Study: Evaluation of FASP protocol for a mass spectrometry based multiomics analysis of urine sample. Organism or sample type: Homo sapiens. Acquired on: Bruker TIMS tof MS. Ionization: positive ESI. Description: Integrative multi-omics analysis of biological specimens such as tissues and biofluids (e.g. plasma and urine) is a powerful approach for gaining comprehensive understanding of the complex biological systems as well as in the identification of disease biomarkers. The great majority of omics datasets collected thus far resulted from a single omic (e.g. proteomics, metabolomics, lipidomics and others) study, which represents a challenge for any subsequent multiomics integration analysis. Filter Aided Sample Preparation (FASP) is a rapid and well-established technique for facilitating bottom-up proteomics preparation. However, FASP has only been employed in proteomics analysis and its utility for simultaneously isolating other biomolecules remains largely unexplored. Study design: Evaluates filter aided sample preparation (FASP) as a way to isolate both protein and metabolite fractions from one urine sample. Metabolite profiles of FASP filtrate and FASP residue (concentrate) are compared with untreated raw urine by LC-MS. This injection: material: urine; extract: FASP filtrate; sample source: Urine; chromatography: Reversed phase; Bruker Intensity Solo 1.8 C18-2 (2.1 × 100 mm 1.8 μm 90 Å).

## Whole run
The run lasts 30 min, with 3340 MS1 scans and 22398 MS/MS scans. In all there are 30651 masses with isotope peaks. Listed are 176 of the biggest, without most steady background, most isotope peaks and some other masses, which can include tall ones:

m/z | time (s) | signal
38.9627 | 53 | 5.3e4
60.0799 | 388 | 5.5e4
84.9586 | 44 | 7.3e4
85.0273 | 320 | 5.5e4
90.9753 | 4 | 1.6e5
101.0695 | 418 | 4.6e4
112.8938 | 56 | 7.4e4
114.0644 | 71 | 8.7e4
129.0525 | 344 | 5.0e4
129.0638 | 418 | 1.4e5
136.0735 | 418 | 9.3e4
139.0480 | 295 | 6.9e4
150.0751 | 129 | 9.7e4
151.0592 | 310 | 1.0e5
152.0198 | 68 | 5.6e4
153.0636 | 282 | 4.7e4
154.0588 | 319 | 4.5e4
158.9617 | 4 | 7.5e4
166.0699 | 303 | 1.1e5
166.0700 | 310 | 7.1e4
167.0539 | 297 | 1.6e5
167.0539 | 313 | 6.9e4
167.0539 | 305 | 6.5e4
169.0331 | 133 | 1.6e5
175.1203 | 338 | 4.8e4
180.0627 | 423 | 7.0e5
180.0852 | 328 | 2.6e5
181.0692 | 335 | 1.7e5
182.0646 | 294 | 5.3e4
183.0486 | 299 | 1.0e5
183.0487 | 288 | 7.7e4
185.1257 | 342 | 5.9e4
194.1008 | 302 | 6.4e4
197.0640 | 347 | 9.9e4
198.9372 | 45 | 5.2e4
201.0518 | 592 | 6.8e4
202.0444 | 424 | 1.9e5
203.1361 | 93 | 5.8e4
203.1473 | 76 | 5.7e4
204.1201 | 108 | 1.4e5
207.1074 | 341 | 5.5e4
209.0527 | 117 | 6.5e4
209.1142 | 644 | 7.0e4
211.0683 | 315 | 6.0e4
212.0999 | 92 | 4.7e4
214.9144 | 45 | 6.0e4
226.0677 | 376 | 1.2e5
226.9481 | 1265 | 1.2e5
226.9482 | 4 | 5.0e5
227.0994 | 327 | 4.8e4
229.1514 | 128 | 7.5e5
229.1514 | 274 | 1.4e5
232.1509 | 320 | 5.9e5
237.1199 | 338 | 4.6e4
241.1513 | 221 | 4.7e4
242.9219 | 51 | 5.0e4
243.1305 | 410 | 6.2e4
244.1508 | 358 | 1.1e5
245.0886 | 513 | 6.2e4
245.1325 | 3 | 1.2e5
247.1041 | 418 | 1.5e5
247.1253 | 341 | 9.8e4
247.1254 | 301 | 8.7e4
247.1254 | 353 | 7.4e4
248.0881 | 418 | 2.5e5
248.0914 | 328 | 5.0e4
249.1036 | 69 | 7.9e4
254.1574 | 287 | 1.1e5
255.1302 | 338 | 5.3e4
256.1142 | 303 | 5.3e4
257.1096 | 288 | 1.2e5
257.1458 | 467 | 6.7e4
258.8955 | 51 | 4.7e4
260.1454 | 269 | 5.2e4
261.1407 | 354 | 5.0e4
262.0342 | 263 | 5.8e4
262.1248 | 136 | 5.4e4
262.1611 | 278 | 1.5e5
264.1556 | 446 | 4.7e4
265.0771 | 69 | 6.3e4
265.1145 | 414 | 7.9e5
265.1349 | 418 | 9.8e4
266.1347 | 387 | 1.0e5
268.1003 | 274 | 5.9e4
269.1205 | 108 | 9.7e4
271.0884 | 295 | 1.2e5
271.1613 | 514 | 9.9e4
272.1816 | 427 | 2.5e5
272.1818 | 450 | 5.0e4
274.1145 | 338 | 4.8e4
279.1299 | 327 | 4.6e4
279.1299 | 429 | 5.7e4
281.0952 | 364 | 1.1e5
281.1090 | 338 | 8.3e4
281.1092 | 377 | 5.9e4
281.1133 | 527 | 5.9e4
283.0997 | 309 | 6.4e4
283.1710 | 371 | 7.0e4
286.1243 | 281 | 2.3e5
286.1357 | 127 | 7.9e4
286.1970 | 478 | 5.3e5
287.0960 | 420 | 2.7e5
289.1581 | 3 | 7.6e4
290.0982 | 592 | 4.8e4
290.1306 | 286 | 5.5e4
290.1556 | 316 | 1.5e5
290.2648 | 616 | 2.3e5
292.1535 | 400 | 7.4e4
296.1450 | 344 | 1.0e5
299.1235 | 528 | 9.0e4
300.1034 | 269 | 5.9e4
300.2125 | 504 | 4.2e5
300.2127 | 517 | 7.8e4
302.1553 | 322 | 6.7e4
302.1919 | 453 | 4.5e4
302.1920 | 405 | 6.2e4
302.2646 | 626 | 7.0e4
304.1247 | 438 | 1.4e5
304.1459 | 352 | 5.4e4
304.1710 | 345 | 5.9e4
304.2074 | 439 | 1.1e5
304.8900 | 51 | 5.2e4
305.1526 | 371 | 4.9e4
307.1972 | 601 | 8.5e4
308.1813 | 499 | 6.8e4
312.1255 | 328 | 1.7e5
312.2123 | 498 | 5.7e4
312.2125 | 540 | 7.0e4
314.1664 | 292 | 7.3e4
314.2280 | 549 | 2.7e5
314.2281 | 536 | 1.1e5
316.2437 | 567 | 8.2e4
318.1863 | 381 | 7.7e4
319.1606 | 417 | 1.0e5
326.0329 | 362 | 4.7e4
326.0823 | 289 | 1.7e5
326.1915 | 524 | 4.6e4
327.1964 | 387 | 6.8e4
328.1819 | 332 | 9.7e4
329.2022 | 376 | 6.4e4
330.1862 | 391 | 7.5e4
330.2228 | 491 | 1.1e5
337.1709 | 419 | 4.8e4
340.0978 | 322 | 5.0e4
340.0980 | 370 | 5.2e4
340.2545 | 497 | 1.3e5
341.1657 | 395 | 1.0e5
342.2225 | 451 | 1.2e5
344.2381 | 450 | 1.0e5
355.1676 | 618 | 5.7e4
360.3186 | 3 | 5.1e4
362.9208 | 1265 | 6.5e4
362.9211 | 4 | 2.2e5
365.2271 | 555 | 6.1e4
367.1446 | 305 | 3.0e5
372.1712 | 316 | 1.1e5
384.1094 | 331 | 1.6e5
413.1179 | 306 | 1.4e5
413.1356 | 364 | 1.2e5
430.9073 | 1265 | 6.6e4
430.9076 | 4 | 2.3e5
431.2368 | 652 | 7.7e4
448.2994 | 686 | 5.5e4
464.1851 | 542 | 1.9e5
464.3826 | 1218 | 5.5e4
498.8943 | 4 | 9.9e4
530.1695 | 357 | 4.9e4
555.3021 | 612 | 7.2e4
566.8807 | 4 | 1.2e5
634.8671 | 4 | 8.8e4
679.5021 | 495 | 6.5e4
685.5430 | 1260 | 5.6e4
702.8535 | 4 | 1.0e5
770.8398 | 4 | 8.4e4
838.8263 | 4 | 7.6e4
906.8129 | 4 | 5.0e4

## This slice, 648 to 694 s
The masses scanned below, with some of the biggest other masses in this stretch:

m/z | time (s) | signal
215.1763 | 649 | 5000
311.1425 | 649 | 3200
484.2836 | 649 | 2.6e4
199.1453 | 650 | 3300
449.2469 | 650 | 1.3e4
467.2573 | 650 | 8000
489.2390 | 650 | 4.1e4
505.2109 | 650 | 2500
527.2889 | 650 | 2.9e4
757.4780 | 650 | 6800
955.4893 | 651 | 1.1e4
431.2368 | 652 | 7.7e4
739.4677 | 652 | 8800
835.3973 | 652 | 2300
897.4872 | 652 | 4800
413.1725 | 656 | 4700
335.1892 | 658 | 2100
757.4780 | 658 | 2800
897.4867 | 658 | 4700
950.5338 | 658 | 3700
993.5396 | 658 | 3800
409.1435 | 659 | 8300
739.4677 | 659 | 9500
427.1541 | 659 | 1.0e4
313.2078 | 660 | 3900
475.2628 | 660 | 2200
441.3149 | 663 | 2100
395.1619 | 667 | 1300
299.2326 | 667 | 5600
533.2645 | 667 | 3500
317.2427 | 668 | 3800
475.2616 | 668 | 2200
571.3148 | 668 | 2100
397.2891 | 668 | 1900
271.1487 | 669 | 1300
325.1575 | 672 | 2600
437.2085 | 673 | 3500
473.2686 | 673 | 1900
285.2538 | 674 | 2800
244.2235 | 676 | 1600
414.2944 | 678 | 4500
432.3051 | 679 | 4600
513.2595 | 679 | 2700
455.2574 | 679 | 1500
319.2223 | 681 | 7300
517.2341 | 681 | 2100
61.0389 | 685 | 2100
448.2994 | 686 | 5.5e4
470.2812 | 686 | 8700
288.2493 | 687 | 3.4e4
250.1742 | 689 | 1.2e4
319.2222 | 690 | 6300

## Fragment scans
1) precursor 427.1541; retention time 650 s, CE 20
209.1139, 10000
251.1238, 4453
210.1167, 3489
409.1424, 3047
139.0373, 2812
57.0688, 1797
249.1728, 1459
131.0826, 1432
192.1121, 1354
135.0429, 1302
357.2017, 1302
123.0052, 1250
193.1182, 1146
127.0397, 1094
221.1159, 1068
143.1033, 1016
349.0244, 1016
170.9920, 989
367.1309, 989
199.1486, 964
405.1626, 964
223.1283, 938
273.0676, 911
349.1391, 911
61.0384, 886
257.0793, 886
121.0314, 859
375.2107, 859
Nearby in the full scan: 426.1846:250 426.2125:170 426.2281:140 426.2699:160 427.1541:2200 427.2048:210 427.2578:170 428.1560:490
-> Ion formula probably C20H27O10+. This scan alone may not settle the call. (p = 0.77).
Peaks: 409.1424 C20H25O9+ (loss of H2O) | 251.1238 C14H19O4+ | 221.1159 C13H17O3+ | 209.1139 C12H17O3+ | 199.1486 C15H19+ | 139.0373 C7H7O3+ | 135.0429 C8H7O2+ | 127.0397 C6H7O3+ | 57.0688 C4H9+

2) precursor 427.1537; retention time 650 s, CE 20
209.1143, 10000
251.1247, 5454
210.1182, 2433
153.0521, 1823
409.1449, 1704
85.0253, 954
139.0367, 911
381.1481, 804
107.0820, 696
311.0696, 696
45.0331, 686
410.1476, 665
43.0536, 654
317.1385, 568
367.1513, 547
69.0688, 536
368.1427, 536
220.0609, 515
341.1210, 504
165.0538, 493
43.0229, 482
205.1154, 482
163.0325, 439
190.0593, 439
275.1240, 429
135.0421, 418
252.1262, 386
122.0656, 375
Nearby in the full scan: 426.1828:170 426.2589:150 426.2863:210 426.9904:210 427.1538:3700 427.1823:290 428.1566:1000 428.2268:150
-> Ion formula probably C20H27O10+. This scan alone may not settle the call. (p = 0.77).
Peaks: 409.1449 C20H25O9+ (loss of H2O) | 381.1481 C19H25O8+ (loss of CH2O2) | 341.1210 C16H21O8+ (loss of C4H6O2) | 317.1385 C18H21O5+ | 275.1240 C16H19O4+ | 251.1247 C14H19O4+ | 209.1143 C12H17O3+ | 165.0538 C9H9O3+ | 153.0521 C8H9O3+ | 139.0367 C7H7O3+ | 135.0421 C8H7O2+ | 69.0688 C5H9+ | 45.0331 C2H5O+ | 43.0536 C3H7+

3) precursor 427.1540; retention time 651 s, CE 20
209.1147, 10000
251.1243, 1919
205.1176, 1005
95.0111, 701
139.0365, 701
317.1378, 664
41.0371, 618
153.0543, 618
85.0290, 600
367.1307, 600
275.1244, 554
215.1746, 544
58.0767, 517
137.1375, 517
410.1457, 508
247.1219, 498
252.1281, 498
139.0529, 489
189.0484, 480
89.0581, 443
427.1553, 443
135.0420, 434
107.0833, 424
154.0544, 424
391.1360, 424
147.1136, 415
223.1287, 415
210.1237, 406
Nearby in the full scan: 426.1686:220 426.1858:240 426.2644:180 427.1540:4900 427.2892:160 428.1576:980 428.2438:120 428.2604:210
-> Ion formula probably C20H27O10+. This scan alone may not settle the call. (p = 0.85).
Peaks: 427.1553 C20H27O10+ (precursor) | 391.1360 C20H23O8+ (loss of 2 H2O) | 317.1378 C18H21O5+ | 275.1244 C16H19O4+ | 251.1243 C14H19O4+ | 209.1147 C12H17O3+ | 153.0543 C8H9O3+ | 139.0529 C11H7+ | 139.0365 C7H7O3+ | 135.0420 C8H7O2+ | 107.0833 C8H11+ | 95.0111 C5H3O2+ | 89.0581 C4H9O2+ | 85.0290 C4H5O2+ | 41.0371 C3H5+

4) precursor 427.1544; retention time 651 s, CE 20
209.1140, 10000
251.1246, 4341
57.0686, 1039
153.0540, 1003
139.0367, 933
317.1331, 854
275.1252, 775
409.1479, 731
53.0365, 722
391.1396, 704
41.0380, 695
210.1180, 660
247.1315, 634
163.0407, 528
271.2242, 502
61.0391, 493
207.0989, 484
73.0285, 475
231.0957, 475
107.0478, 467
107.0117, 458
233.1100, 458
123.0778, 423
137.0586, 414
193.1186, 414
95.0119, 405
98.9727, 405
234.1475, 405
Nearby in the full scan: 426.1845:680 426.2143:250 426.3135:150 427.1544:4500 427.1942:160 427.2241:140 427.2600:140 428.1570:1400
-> Ion formula probably C20H27O10+. This scan alone may not settle the call. (p = 0.84).
Peaks: 409.1479 C20H25O9+ (loss of H2O) | 391.1396 C20H23O8+ (loss of 2 H2O) | 317.1331 C18H21O5+ | 275.1252 C16H19O4+ | 251.1246 C14H19O4+ | 247.1315 C15H19O3+ | 209.1140 C12H17O3+ | 207.0989 C12H15O3+ | 153.0540 C8H9O3+ | 139.0367 C7H7O3+ | 137.0586 C8H9O2+ | 107.0478 C7H7O+ | 95.0119 C5H3O2+ | 73.0285 C3H5O2+ | 57.0686 C4H9+ | 53.0365 C4H5+ | 41.0380 C3H5+

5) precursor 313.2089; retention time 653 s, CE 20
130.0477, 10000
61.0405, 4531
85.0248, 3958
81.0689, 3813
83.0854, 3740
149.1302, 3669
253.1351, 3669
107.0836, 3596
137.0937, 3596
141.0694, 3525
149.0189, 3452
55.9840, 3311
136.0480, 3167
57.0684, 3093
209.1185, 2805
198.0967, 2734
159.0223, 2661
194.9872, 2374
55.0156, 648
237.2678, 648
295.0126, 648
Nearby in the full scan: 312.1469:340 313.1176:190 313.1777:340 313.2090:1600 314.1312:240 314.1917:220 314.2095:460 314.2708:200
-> Ion formula probably C16H29N2O4+. This scan alone may not settle the call. (p = 0.72).
Peaks: 149.1302 C11H17+ | 141.0694 C11H9+ | 137.0937 C9H13O+ | 130.0477 C5H8NO3+ | 107.0836 C8H11+ | 83.0854 C6H11+ | 81.0689 C6H9+ | 57.0684 C4H9+

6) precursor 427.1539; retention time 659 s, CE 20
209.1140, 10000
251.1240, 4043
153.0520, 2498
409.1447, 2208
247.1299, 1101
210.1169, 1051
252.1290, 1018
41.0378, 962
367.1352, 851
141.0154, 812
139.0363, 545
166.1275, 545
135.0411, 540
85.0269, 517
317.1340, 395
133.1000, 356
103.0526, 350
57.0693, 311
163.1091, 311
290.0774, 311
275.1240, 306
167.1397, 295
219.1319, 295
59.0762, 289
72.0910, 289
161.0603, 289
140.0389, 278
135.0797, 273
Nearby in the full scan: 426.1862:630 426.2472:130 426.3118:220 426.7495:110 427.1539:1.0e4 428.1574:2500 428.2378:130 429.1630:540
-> Composition C20H27O10+; not identified further. (p = 0.98).
Peaks: 409.1447 C20H25O9+ (loss of H2O) | 367.1352 C18H23O8+ (loss of C2H4O2) | 251.1240 C14H19O4+ | 247.1299 C15H19O3+ | 209.1140 C12H17O3+ | 153.0520 C8H9O3+ | 139.0363 C7H7O3+ | 85.0269 C4H5O2+ | 41.0378 C3H5+

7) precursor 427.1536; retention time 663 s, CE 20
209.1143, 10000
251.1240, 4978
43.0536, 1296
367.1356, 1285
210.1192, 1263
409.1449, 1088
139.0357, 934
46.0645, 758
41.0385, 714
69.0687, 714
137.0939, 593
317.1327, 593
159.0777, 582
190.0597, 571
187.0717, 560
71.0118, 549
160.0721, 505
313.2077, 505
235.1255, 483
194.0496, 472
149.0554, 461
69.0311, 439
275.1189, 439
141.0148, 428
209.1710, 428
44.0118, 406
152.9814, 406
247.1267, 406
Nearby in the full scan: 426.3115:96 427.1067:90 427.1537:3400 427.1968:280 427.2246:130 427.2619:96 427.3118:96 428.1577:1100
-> Ion formula probably C20H27O10+. This scan alone may not settle the call. (p = 0.85).
Peaks: 409.1449 C20H25O9+ (loss of H2O) | 367.1356 C18H23O8+ (loss of C2H4O2) | 251.1240 C14H19O4+ | 209.1143 C12H17O3+ | 137.0939 C9H13O+ | 71.0118 C3H3O2+ | 69.0687 C5H9+ | 43.0536 C3H7+ | 41.0385 C3H5+

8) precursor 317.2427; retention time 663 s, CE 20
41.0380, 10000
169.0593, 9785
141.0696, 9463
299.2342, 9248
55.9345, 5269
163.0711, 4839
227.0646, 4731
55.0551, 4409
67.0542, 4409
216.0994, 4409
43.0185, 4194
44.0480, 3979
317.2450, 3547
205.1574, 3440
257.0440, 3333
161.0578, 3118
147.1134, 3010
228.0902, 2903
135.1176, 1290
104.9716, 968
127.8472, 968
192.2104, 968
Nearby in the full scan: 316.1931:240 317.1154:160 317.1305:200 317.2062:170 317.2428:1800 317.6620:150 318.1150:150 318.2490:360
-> Composition C21H33O2+; not identified further. This scan alone may not settle the call. (p = 0.97).
Chance of each structure for C21H32O2 [M+H]+: 21% 5beta-pregnan-3,20-dione, CC(=O)C1CCC2C3CCC4CC(=O)CCC4(C)C3CCC12C | 14% CC=CC12CCC(O)CC1=CCC1C2CCC2(C)C(O)CCC12 | 6% pregnenolone, CC(=O)C1CCC2C3CC=C4CC(O)CCC4(C)C3CCC12C | 3% 3beta-hydroxypregn-4-ene-20-one, CC(=O)C1CCC2C3CCC4=CC(O)CCC4(C)C3CCC12C | 56% not listed
Peaks: 317.2450 C21H33O2+ (precursor) | 299.2342 C21H31O+ (loss of H2O) | 205.1574 C14H21O+ | 161.0578 C10H9O2+ | 141.0696 C11H9+ | 135.1176 C10H15+ | 67.0542 C5H7+ | 55.0551 C4H7+ | 43.0185 C2H3O+ | 41.0380 C3H5+

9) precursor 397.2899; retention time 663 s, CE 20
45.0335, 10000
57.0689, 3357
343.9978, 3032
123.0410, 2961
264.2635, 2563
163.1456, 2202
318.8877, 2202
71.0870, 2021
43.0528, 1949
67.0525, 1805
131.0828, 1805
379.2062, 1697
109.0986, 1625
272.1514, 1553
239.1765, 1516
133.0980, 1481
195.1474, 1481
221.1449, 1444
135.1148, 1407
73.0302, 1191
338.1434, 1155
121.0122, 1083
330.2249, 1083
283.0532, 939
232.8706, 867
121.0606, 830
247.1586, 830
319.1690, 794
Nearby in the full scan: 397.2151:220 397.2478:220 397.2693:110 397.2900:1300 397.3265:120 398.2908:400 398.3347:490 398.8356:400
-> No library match. No confident formula. Fragments with one fitting formula: 71.0870 C5H11+, 57.0689 C4H9+, 45.0335 C2H5O+, 43.0528 C3H7+.

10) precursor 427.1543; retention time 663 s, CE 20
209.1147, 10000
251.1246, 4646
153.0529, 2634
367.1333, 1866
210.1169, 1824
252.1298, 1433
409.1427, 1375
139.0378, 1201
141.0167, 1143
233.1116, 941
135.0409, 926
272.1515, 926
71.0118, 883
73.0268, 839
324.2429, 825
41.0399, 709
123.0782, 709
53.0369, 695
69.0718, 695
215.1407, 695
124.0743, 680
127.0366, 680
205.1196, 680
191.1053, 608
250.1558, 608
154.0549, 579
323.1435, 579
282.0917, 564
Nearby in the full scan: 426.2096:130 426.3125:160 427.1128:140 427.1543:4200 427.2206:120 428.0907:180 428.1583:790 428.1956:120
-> Ion formula probably C20H27O10+. This scan alone may not settle the call. (p = 0.85).
Peaks: 409.1427 C20H25O9+ (loss of H2O) | 367.1333 C18H23O8+ (loss of C2H4O2) | 323.1435 C17H23O6+ | 251.1246 C14H19O4+ | 215.1407 C15H19O+ | 209.1147 C12H17O3+ | 205.1196 C13H17O2+ | 191.1053 C12H15O2+ | 153.0529 C8H9O3+ | 141.0167 C6H5O4+ | 139.0378 C7H7O3+ | 127.0366 C6H7O3+ | 123.0782 C8H11O+ | 73.0268 C3H5O2+ | 71.0118 C3H3O2+ | 53.0369 C4H5+ | 41.0399 C3H5+

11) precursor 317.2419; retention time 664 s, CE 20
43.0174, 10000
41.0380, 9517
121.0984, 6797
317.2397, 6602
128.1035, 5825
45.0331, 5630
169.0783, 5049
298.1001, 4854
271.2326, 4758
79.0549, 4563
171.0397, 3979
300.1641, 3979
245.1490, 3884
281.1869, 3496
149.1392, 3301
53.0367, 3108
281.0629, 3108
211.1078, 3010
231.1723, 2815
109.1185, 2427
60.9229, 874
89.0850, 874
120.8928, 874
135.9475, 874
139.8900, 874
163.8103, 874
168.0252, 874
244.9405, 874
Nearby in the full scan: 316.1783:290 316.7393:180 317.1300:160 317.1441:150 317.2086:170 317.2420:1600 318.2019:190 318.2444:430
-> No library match. Candidate ion formulas, none certain: C16H33N2O4+, score 0.37. Fragments with one fitting formula: 79.0549 C6H7+, 45.0331 C2H5O+, 43.0174 C2H3O+, 41.0380 C3H5+.

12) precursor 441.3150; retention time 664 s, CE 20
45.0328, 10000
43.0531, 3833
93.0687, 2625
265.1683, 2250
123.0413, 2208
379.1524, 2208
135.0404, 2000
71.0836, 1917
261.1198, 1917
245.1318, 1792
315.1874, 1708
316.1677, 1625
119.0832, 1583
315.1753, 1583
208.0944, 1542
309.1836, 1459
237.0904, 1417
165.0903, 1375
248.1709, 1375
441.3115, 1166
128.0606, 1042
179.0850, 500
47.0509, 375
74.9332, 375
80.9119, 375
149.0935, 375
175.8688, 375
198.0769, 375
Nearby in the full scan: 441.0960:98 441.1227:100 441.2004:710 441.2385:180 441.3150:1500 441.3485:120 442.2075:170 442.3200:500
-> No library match. No confident formula. Fragments with one fitting formula: 71.0836 C5H11+, 45.0328 C2H5O+, 43.0531 C3H7+.

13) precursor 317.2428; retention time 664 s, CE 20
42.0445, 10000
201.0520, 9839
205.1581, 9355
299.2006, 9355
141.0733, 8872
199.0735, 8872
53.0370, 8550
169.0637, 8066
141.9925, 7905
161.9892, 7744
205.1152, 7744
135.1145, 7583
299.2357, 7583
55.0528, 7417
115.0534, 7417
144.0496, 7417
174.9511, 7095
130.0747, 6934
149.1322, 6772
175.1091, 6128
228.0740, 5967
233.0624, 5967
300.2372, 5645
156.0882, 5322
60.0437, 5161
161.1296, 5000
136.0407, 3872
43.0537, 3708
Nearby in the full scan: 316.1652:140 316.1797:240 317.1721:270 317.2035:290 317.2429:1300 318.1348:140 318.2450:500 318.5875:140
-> Ion formula probably C21H33O2+. This scan alone may not settle the call. Some main peaks are unassigned, so the spectrum may be mixed.

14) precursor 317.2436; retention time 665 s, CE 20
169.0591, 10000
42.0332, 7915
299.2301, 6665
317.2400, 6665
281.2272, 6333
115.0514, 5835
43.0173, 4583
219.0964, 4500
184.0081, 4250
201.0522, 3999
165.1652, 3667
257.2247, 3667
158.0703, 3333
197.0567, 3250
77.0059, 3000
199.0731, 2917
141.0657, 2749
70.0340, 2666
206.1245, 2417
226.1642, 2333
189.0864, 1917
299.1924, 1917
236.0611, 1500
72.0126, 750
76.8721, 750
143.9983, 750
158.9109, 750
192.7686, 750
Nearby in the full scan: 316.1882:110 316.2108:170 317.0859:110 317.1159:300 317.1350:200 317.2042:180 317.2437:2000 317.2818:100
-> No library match. No confident formula. Precursor loses C2H4O2 to 257.2247. Fragments with one fitting formula: 43.0173 C2H3O+, 42.0332 C2H4N+.

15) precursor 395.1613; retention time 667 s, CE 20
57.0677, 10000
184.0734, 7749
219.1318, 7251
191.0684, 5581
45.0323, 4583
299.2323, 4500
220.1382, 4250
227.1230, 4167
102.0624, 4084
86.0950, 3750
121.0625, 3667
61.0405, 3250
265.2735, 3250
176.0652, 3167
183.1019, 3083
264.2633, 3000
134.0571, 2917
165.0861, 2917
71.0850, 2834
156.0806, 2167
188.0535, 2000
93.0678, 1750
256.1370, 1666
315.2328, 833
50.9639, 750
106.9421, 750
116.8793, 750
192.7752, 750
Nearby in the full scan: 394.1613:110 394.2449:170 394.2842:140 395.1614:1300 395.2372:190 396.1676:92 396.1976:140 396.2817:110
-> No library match. No confident formula. Precursor loses C6H8O6 to 219.1318. Fragments with one fitting formula: 86.0950 C5H12N+, 71.0850 C5H11+, 57.0677 C4H9+, 45.0323 C2H5O+.

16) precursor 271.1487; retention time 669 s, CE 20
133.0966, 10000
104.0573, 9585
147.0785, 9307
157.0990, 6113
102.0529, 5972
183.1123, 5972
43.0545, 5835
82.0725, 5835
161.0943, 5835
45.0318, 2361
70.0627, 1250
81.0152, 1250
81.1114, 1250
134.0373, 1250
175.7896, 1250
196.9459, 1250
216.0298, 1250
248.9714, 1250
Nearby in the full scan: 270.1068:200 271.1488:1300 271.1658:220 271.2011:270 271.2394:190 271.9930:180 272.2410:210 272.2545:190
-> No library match. Candidate ion formulas, none certain: C13H23N2O2S+, score 0.08. Fragments with one fitting formula: 45.0318 C2H5O+, 43.0545 C3H7+.

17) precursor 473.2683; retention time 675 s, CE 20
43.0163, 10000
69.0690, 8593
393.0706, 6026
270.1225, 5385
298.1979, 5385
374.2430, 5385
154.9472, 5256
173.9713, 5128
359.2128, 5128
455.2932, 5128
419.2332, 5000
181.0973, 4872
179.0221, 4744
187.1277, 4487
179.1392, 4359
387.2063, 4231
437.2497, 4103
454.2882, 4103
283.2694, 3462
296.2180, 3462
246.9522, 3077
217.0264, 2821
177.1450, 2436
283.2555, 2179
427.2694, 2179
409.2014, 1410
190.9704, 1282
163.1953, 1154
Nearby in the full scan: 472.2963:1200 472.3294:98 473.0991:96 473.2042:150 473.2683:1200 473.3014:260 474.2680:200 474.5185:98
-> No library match. No confident formula. Precursor loses 2 H2O to 437.2497. Fragments with one fitting formula: 69.0690 C5H9+, 43.0163 C2H3O+.

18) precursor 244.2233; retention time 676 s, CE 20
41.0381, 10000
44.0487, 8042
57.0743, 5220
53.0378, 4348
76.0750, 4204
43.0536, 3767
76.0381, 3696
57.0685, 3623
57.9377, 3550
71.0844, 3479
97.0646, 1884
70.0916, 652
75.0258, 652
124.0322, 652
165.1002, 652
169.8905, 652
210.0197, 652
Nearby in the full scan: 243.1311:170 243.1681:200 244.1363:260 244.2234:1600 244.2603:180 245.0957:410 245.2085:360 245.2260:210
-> C14H30NO2+; most likely C14H29NO2 as [M+H]+. No structure assigned. This scan alone may not settle the call. (p = 0.90).
Peaks: 97.0646 C6H9O+ | 76.0750 C3H10NO+ | 76.0381 C2H6NO2+ | 71.0844 C5H11+ | 57.0685 C4H9+ | 53.0378 C4H5+ | 44.0487 C2H6N+ | 43.0536 C3H7+ | 41.0381 C3H5+

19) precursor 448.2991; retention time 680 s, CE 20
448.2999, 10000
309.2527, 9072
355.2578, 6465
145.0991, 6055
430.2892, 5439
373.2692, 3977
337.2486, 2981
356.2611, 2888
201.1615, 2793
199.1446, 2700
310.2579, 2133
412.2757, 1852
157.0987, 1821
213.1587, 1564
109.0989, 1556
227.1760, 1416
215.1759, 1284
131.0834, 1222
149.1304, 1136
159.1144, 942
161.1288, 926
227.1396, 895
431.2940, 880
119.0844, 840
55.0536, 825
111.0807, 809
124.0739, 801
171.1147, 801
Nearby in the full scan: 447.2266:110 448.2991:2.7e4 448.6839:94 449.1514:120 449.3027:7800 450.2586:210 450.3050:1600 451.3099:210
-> C26H42NO5+; most likely C26H41NO5 as [M+H]+. No structure assigned. (p = 0.92). Likely class: Steroids and steroid derivatives.
Chance of each structure for C26H41NO5 [M+H]+: 14% CC(CCC(=O)NCC(=O)O)C1CCC2C3CCC4CC(O)CCC4(C)C3CC(=O)C12C (in silico) | 86% not listed
Peaks: 448.2999 C26H42NO5+ (precursor) | 430.2892 C26H40NO4+ (loss of H2O) | 373.2692 C24H37O3+ (loss of C2H5NO2) | 355.2578 C24H35O2+ (loss of C2H7NO3) | 337.2486 C24H33O+ | 309.2527 C23H33+ | 227.1760 C17H23+ | 227.1396 C16H19O+ | 215.1759 C16H23+ | 201.1615 C15H21+ | 171.1147 C13H15+ | 159.1144 C12H15+ | 157.0987 C12H13+ | 149.1304 C11H17+ | 145.0991 C11H13+ | 131.0834 C10H11+ | 124.0739 C7H10NO+ | 119.0844 C9H11+ | 111.0807 C7H11O+ | 109.0989 C8H13+ | 55.0536 C4H7+

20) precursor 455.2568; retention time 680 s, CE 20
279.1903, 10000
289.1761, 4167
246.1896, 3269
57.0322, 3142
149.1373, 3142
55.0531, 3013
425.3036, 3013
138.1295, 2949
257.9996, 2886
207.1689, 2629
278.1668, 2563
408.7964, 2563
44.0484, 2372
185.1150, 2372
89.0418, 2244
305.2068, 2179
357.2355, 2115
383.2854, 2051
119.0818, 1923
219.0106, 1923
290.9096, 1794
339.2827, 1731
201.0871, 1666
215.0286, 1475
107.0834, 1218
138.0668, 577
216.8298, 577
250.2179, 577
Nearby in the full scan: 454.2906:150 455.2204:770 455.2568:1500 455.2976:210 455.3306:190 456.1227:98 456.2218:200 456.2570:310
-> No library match. No confident formula. Fragments with one fitting formula: 149.1373 C5H17N4O+, 57.0322 C3H5O+, 55.0531 C4H7+, 44.0484 C2H6N+.

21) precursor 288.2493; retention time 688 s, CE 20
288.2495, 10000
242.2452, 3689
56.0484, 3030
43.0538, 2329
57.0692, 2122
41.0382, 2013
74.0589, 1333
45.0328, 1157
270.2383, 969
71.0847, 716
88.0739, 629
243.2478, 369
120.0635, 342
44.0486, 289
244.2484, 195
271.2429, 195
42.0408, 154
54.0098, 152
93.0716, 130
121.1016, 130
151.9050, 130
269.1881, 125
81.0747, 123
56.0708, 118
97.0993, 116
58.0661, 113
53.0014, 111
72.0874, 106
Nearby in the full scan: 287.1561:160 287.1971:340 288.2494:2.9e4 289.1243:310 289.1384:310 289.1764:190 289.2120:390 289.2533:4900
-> C16H34NO3+; most likely C16H33NO3 as [M+H]+. No structure assigned. (p = 0.97). Likely class: Carboxylic acids and derivatives.
Chance of each structure for C16H33NO3 [M+H]+: 48% 2-[dodecyl(2-hydroxyethyl)amino]acetic acid, CCCCCCCCCCCCN(CCO)CC(=O)O | 52% not listed
Peaks: 288.2495 C16H34NO3+ (precursor) | 270.2383 C16H32NO2+ (loss of H2O) | 242.2452 C15H32NO+ (loss of CH2O2) | 120.0635 C4H10NO3+ | 88.0739 C4H10NO+ | 74.0589 C3H8NO+ | 71.0847 C5H11+ | 57.0692 C4H9+ | 56.0484 C3H6N+ | 45.0328 C2H5O+ | 44.0486 C2H6N+ | 43.0538 C3H7+ | 41.0382 C3H5+

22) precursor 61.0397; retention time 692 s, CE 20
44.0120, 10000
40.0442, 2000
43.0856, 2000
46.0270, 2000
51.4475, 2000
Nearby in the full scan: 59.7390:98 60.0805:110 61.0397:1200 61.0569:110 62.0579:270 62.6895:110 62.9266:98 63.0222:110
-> Ion formula probably CH5N2O+. (p = 0.64).
Chance of each structure for CH4N2O [M+H]+: 43% Urea, NC(N)=O | 4% Formylhydrazine, NNC=O | 53% not listed
Peaks: 44.0120 CH2NO+ (loss of NH3)

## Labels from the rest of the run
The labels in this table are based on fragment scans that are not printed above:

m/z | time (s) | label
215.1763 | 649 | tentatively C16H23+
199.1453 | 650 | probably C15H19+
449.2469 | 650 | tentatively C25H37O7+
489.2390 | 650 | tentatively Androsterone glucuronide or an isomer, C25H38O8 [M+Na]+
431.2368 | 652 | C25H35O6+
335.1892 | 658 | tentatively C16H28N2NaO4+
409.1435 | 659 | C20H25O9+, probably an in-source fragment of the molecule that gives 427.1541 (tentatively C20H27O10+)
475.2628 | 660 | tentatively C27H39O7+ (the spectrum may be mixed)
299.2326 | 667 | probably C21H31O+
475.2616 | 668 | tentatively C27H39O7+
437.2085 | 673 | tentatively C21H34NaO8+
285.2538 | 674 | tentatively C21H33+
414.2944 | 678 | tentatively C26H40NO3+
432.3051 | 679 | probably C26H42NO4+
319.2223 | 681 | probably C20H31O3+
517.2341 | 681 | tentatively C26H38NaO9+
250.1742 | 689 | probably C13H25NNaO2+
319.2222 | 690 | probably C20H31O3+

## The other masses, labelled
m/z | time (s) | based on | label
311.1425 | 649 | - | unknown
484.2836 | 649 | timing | probably [M+NH4]+ of the molecule that gives 489.2390 (tentatively Androsterone glucuronide or an isomer)
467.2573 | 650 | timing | probably [M+H]+ of the molecule that gives 489.2390 (tentatively Androsterone glucuronide or an isomer)
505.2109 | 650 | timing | probably [M+K]+ of the molecule that gives 489.2390 (tentatively Androsterone glucuronide or an isomer)
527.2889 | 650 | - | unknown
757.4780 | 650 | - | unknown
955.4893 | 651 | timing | probably [2M+Na]+ of the molecule that gives 489.2390 (tentatively Androsterone glucuronide or an isomer)
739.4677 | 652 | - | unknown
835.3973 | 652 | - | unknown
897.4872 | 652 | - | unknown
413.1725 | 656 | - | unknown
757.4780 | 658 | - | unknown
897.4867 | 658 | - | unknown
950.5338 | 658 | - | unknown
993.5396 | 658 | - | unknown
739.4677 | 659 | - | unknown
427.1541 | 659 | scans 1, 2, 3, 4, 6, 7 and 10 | tentatively C20H27O10+
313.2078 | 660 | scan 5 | tentatively C16H29N2O4+
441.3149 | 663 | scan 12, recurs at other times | unknown (perhaps background, or a peak's tail)
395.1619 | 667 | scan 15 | unknown
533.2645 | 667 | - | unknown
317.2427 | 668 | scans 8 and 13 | probably C21H33O2+
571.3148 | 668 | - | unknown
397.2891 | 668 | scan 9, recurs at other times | unknown (perhaps background, or a peak's tail)
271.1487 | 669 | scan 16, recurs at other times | unknown (perhaps background, or a peak's tail)
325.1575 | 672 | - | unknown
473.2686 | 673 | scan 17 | unknown
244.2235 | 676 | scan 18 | probably C14H29NO2 [M+H]+
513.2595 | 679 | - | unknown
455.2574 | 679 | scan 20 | unknown
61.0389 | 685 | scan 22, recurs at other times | tentatively CH5N2O+ (perhaps background, or a peak's tail)
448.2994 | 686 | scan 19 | probably C26H41NO5 [M+H]+
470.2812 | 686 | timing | probably [M+Na]+ of the molecule that gives 448.2994 (C26H41NO5)
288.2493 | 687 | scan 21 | probably C16H33NO3 [M+H]+

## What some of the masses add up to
- At 650 s, 5 masses probably come from one molecule, tentatively Androsterone glucuronide or an isomer (C25H38O8): 489.2390 [M+Na]+, 467.2573 [M+H]+, 484.2836 [M+NH4]+, 505.2109 [M+K]+ and 955.4893 [2M+Na]+.
- At 686 s, 2 masses probably come from one molecule, C26H41NO5: 448.2994 [M+H]+ and 470.2812 [M+Na]+.